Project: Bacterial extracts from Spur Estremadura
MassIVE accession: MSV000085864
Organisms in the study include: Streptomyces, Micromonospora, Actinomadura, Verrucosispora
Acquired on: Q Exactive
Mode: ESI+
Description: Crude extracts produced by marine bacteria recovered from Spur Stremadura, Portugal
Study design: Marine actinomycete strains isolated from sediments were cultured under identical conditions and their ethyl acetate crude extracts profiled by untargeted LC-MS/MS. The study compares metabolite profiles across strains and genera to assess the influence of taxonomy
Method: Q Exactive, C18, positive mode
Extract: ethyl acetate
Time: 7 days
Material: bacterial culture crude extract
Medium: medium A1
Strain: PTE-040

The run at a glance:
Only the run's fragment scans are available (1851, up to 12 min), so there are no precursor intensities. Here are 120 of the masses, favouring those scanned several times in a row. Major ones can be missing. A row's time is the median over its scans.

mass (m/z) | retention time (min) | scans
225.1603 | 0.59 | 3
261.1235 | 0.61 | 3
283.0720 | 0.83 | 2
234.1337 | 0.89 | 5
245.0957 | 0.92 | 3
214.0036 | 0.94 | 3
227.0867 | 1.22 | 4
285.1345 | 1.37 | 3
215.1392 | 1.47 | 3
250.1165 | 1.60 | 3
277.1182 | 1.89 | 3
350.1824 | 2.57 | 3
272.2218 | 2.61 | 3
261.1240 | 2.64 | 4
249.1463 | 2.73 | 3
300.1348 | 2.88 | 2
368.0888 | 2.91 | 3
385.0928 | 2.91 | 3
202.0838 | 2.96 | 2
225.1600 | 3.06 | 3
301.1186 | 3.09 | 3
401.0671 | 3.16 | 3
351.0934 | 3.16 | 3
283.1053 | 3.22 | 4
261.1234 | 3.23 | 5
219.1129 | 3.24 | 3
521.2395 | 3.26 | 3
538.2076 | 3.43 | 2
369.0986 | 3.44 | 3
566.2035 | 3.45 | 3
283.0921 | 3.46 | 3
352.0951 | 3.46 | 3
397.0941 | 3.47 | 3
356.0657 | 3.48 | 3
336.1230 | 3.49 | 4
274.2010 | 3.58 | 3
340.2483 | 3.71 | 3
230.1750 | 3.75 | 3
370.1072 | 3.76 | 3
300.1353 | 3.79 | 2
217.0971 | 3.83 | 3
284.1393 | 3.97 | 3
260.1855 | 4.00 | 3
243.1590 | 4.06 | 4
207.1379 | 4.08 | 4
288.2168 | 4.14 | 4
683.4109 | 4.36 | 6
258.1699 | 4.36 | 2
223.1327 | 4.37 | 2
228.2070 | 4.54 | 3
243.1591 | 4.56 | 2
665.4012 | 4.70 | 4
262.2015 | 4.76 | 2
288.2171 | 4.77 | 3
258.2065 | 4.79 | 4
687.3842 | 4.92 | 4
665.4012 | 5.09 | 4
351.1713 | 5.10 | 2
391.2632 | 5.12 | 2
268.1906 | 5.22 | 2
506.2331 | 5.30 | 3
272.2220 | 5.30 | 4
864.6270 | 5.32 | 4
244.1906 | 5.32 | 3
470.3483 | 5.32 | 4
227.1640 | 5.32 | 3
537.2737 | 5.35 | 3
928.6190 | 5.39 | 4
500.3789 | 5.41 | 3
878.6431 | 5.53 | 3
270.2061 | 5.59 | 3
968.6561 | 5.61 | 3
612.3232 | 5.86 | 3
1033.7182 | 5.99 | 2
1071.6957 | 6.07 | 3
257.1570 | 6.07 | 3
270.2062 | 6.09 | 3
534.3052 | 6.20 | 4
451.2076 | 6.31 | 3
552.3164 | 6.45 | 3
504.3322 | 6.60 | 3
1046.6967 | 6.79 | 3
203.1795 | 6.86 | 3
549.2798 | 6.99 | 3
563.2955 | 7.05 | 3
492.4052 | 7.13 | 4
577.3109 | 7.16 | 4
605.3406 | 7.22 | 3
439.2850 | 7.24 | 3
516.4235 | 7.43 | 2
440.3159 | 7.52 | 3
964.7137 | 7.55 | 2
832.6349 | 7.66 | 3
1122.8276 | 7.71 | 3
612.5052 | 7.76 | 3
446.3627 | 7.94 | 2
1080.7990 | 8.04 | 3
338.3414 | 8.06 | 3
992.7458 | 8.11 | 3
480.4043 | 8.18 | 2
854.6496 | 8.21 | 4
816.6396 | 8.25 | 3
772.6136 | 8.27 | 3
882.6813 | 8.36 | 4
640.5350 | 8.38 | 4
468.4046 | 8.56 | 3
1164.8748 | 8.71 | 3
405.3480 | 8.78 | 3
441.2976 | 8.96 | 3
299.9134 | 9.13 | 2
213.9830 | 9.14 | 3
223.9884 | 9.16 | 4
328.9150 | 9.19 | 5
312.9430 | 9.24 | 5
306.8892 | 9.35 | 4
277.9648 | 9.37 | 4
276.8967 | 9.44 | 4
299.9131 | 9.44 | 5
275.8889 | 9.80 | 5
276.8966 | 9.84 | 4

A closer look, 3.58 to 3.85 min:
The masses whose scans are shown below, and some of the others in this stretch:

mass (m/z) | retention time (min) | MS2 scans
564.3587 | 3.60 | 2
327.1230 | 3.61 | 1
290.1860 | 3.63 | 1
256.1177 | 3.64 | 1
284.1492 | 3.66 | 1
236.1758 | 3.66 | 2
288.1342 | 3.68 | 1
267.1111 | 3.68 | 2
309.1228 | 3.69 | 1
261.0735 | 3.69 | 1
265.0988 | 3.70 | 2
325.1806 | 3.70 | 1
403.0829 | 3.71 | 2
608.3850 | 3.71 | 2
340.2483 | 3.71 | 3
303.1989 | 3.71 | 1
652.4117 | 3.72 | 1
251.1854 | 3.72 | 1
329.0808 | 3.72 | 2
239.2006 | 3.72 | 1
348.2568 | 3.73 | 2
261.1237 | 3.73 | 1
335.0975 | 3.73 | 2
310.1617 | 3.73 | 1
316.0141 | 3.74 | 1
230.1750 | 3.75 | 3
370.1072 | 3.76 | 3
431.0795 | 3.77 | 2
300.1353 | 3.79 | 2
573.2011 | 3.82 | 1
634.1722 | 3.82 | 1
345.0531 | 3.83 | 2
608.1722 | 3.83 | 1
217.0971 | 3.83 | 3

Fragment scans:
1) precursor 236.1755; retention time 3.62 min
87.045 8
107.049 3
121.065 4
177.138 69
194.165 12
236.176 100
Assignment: Composition C13H22N3O+; not identified further. Estimated probability 0.99.
Peak formulas, by exact mass:
- 236.176 = C13H22N3O+ (precursor)
- 194.165 = C11H20N3+ (loss of C2H2O)
- 177.138 = C11H17N2+ (loss of C2H5NO)
- 121.065 = C8H9O+ (loss of C5H13N3)

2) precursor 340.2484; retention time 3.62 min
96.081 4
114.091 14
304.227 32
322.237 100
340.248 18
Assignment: Likely formula C19H33NO4 ([M+H]+, ion C19H34NO4+). Estimated probability 0.87.
Peak formulas, by exact mass:
- 340.248 = C19H34NO4+ (precursor)
- 322.237 = C19H32NO3+ (loss of H2O)
- 304.227 = C19H30NO2+ (loss of 2 H2O)
- 114.091 = C6H12NO+

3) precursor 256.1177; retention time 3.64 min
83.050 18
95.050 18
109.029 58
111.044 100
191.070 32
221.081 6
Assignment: Composition C12H18NO5+; not identified further. Estimated probability 1.00.
Peak formulas, by exact mass:
- 221.081 = C12H13O4+ (loss of H2O + NH3)
- 191.070 = C11H11O3+
- 111.044 = C6H7O2+ (loss of C6H11NO3)
- 109.029 = C6H5O2+ (loss of C6H13NO3)
- 95.050 = C6H7O+ (loss of C6H11NO4)
- 83.050 = C5H7O+ (loss of C7H11NO4)

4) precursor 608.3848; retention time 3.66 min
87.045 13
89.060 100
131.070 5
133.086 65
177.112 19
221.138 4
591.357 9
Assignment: C26H54O14, [M+NH4]+: HO-PEG13-OH or an isomer (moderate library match). OCCOCCOCCOCCOCCOCCOCCOCCOCCOCCOCCOCCOCCO.
Peak formulas, by exact mass:
- 221.138 = C10H21O5+
- 177.112 = C8H17O4+
- 133.086 = C6H13O3+
- 89.060 = C4H9O2+
- 87.045 = C4H7O2+

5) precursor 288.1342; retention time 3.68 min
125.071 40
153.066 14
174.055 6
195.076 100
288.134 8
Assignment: Composition C15H18N3O3+; not identified further. Estimated probability 1.00.
Peak formulas, by exact mass:
- 288.134 = C15H18N3O3+ (precursor)
- 195.076 = C9H11N2O3+ (loss of C6H7N)
- 174.055 = C10H8NO2+ (loss of C5H10N2O)
- 153.066 = C7H9N2O2+ (loss of C8H9NO)
- 125.071 = C6H9N2O+ (loss of C9H9NO2)

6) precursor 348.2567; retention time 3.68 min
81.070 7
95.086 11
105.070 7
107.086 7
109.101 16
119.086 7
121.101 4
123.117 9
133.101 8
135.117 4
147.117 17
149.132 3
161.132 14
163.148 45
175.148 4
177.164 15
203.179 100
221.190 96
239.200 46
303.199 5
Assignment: Formula candidates: C18H38NO3S+, score 0.71. The first would be C18H37NO3S as [M+H]+. Assuming C18H38NO3S+: assigned product ions: 303.199 C16H31O3S+, 239.200 C15H27O2+, 221.190 C15H25O+, 203.179 C15H23+, 177.164 C13H21+, 163.148 C12H19+, 161.132 C12H17+, 147.117 C11H15+, 133.101 C10H13+, 123.117 C9H15+, 121.101 C9H13+, 119.086 C9H11+, 109.101 C8H13+, 107.086 C8H11+, 105.070 C8H9+, 95.086 C7H11+, 81.070 C6H9+.

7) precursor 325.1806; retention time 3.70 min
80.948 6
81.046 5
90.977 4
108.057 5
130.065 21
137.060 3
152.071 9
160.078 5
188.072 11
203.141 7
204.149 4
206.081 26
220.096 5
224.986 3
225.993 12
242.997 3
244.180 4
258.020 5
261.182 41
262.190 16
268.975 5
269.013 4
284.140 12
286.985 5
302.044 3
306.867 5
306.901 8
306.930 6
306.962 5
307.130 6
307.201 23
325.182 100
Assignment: By mass alone: 137.060 C8H9O2+, 130.065 C9H8N+. Often a marker: 130.065 (indole methylene); isomers are possible.

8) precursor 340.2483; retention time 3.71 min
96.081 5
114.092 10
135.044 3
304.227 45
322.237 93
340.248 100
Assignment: Likely formula C19H33NO4 ([M+H]+, ion C19H34NO4+). Estimated probability 0.87.
Peak formulas, by exact mass:
- 340.248 = C19H34NO4+ (precursor)
- 322.237 = C19H32NO3+ (loss of H2O)
- 304.227 = C19H30NO2+ (loss of 2 H2O)
- 114.092 = C6H12NO+
- 96.081 = C6H10N+

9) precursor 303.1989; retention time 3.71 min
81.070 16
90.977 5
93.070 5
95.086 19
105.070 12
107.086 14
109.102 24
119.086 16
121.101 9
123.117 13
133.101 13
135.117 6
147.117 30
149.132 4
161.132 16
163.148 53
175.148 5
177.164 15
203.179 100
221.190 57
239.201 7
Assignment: Formula candidates: C16H31O3S+, score 0.90. Assuming C16H31O3S+: fragment formulas: 239.201 C15H27O2+, 221.190 C15H25O+, 203.179 C15H23+, 177.164 C13H21+, 175.148 C13H19+, 163.148 C12H19+, 161.132 C12H17+, 149.132 C11H17+, 147.117 C11H15+, 135.117 C10H15+, 133.101 C10H13+, 123.117 C9H15+, 121.101 C9H13+, 119.086 C9H11+, 109.102 C8H13+, 107.086 C8H11+, 105.070 C8H9+, 95.086 C7H11+, 93.070 C7H9+, 81.070 C6H9+.

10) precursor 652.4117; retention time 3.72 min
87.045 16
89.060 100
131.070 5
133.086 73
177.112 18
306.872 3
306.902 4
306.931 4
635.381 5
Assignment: Formula C28H58O15, ion [M+NH4]+. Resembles HO-PEG14-OH (OCCOCCOCCOCCOCCOCCOCCOCCOCCOCCOCCOCCOCCOCCO) but not peak for peak; possibly an isomer.
Peak formulas, by exact mass:
- 177.112 = C8H17O4+
- 133.086 = C6H13O3+
- 131.070 = C6H11O3+
- 89.060 = C4H9O2+
- 87.045 = C4H7O2+

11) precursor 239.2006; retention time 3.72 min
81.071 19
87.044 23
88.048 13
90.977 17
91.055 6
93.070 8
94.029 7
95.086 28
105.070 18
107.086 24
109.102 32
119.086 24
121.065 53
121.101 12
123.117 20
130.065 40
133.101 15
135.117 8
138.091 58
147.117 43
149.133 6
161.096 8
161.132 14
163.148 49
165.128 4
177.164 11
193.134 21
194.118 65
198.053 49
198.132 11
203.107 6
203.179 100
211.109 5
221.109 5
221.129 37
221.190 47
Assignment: Composition C15H27O2+; not identified further. Estimated probability 1.00.
Peak formulas, by exact mass:
- 221.190 = C15H25O+ (loss of H2O)
- 203.179 = C15H23+ (loss of 2 H2O)
- 177.164 = C13H21+ (loss of C2H6O2)
- 165.128 = C11H17O+ (loss of C4H10O)
- 163.148 = C12H19+ (loss of C3H8O2)
- 161.132 = C12H17+
- 149.133 = C11H17+ (loss of C4H10O2)
- 135.117 = C10H15+ (loss of C5H12O2)
- 123.117 = C9H15+ (loss of C6H12O2)
- 121.101 = C9H13+ (loss of C6H14O2)
- 121.065 = C8H9O+
- 119.086 = C9H11+
- 109.102 = C8H13+ (loss of C7H14O2)
- 107.086 = C8H11+ (loss of C7H16O2)
- 105.070 = C8H9+
- 95.086 = C7H11+ (loss of C8H16O2)
- 93.070 = C7H9+ (loss of C8H18O2)
- 91.055 = C7H7+
- 87.044 = C4H7O2+ (loss of C11H20)
- 81.071 = C6H9+ (loss of C9H18O2)
Possible structures for C15H26O2 [M+H]+ (probability):
- 10% 1beta,6alpha-dihydroxy-4(14)-eudesmene, C=C1CCC(O)C2(C)CCC(C(C)C)C(O)C12
- 5% Culmorin, CC1(C)CCCC2(C)C3C(O)CC2(C)C(O)C31
- 5% CC1(O)CC=C2C(C)(CCC(O)C2(C)C)CC1
- 80% other

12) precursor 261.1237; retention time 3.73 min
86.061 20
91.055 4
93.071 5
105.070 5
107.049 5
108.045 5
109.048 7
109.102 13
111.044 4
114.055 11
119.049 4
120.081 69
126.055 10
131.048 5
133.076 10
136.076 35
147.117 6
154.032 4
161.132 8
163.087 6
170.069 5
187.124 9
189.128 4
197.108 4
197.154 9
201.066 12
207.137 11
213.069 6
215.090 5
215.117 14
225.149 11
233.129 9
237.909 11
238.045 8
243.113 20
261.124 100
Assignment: Composition C14H17N2O3+; not identified further. Estimated probability 0.99.
Peak formulas, by exact mass:
- 261.124 = C14H17N2O3+ (precursor)
- 243.113 = C14H15N2O2+ (loss of H2O)
- 233.129 = C13H17N2O2+ (loss of CO)
- 215.117 = C13H15N2O+ (loss of CH2O2)
- 201.066 = C11H9N2O2+ (loss of C3H8O)
- 197.108 = C13H13N2+ (loss of CH2O2 + H2O)
- 189.128 = C13H17O+ (loss of CN2O2)
- 187.124 = C12H15N2+ (loss of C2H2O3)
- 163.087 = C9H11N2O+ (loss of C5H6O2)
- 161.132 = C12H17+ (loss of C2N2O3)
- 147.117 = C11H15+ (loss of C3H2N2O3)
- 136.076 = C8H10NO+ (loss of C6H7NO2)
- 133.076 = C8H9N2+ (loss of C6H8O3)
- 131.048 = C9H7O+ (loss of C5H10N2O2)
- 126.055 = C6H8NO2+ (loss of C8H9NO)
- 120.081 = C8H10N+ (loss of C6H7NO3)
- 119.049 = C8H7O+ (loss of C6H10N2O2)
- 114.055 = C5H8NO2+ (loss of C9H9NO)
- 111.044 = C6H7O2+ (loss of C8H10N2O)
- 109.102 = C8H13+ (loss of C6H4N2O3)
- 108.045 = C6H6NO+ (loss of C8H11NO2)
- 107.049 = C7H7O+ (loss of C7H10N2O2)
- 105.070 = C8H9+ (loss of C6H8N2O3)
- 93.071 = C7H9+ (loss of C7H8N2O3)
- 91.055 = C7H7+ (loss of C7H10N2O3)
- 86.061 = C4H8NO+ (loss of C10H9NO2)

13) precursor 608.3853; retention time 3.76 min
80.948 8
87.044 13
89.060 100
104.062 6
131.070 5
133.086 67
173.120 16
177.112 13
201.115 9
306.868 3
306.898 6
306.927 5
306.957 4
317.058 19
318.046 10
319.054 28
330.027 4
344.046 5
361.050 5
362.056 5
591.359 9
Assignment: Likely HO-PEG13-OH, OCCOCCOCCOCCOCCOCCOCCOCCOCCOCCOCCOCCOCCO (C26H54O14, [M+NH4]+). Estimated probability 0.79. Class: Organooxygen compounds.
Peak formulas, by exact mass:
- 591.359 = C26H55O14+ (loss of NH3)
- 177.112 = C8H17O4+ (piece *CCOCCOCCOCCO)
- 173.120 = C12H15N+•
- 133.086 = C6H13O3+ (piece *CCOCCOCCO)
- 131.070 = C6H11O3+
- 89.060 = C4H9O2+ (piece *CCOCCO)
- 87.044 = C4H7O2+
Possible structures for C26H54O14 [M+NH4]+ (probability):
- 79% HO-PEG13-OH, OCCOCCOCCOCCOCCOCCOCCOCCOCCOCCOCCOCCOCCO
- 21% other

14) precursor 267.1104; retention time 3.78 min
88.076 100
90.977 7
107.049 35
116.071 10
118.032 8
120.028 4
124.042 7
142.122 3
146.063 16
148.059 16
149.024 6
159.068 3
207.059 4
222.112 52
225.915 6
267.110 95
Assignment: Likely formula C14H16N2O2 ([M+Na]+, ion C14H16N2NaO2+). A better scan would help confirm this. Estimated probability 0.71.
Peak formulas, by exact mass:
- 267.110 = C14H16N2NaO2+ (precursor)
- 222.112 = C13H15N2Na+•
- 116.071 = C5H10NO2+ (loss of C9H6NNa)
- 107.049 = C7H7O+ (loss of C7H9N2NaO)
- 88.076 = C4H10NO+ (loss of C10H6NNaO)

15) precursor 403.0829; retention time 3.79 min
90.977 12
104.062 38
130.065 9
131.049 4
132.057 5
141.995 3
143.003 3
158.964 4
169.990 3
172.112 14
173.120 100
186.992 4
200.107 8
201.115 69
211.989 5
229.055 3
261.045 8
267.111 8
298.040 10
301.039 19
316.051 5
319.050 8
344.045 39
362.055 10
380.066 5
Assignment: By mass alone: 172.112 C12H14N+, 130.065 C9H8N+.

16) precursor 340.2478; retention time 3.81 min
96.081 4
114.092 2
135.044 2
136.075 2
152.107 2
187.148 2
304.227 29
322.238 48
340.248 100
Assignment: Likely formula C19H33NO4 ([M+H]+, ion C19H34NO4+). Estimated probability 0.86.
Peak formulas, by exact mass:
- 340.248 = C19H34NO4+ (precursor)
- 322.238 = C19H32NO3+ (loss of H2O)
- 304.227 = C19H30NO2+ (loss of 2 H2O)
- 135.044 = C8H7O2+
- 114.092 = C6H12NO+
- 96.081 = C6H10N+

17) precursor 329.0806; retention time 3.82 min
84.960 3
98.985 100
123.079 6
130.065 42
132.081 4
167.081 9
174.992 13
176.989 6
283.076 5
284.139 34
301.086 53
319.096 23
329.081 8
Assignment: Precursor loses CO to 301.086. By mass alone: 167.081 C8H11N2O2+, 130.065 C9H8N+. Often a marker: 130.065 (indole methylene); isomers are possible.

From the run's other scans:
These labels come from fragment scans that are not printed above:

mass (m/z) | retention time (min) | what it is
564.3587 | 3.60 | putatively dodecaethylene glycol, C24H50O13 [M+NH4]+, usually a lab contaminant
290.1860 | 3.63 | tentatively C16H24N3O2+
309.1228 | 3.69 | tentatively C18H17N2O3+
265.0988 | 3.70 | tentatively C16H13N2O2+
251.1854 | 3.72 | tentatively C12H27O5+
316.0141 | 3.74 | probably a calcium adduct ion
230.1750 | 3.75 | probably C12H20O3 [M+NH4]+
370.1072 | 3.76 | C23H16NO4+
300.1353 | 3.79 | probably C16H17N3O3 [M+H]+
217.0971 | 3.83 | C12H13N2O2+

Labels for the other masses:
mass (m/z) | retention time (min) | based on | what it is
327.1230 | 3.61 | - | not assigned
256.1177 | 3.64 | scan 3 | C12H18NO5+
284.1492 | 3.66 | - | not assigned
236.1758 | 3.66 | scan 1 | C13H22N3O+
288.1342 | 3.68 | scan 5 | C15H18N3O3+
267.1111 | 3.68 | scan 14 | probably C14H16N2O2 [M+Na]+
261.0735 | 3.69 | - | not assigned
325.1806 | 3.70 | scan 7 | not assigned
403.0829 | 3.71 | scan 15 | not assigned
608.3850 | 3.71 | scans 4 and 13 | likely HO-PEG13-OH, C26H54O14 [M+NH4]+, usually a lab contaminant
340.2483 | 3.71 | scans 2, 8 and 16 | probably C19H33NO4 [M+H]+
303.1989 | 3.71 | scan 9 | not assigned
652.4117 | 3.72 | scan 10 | tentatively HO-PEG14-OH or an isomer, C28H58O15 [M+NH4]+, usually a lab contaminant
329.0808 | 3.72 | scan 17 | not assigned
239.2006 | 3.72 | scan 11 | C15H27O2+
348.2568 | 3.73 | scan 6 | not assigned
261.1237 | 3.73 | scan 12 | C14H17N2O3+
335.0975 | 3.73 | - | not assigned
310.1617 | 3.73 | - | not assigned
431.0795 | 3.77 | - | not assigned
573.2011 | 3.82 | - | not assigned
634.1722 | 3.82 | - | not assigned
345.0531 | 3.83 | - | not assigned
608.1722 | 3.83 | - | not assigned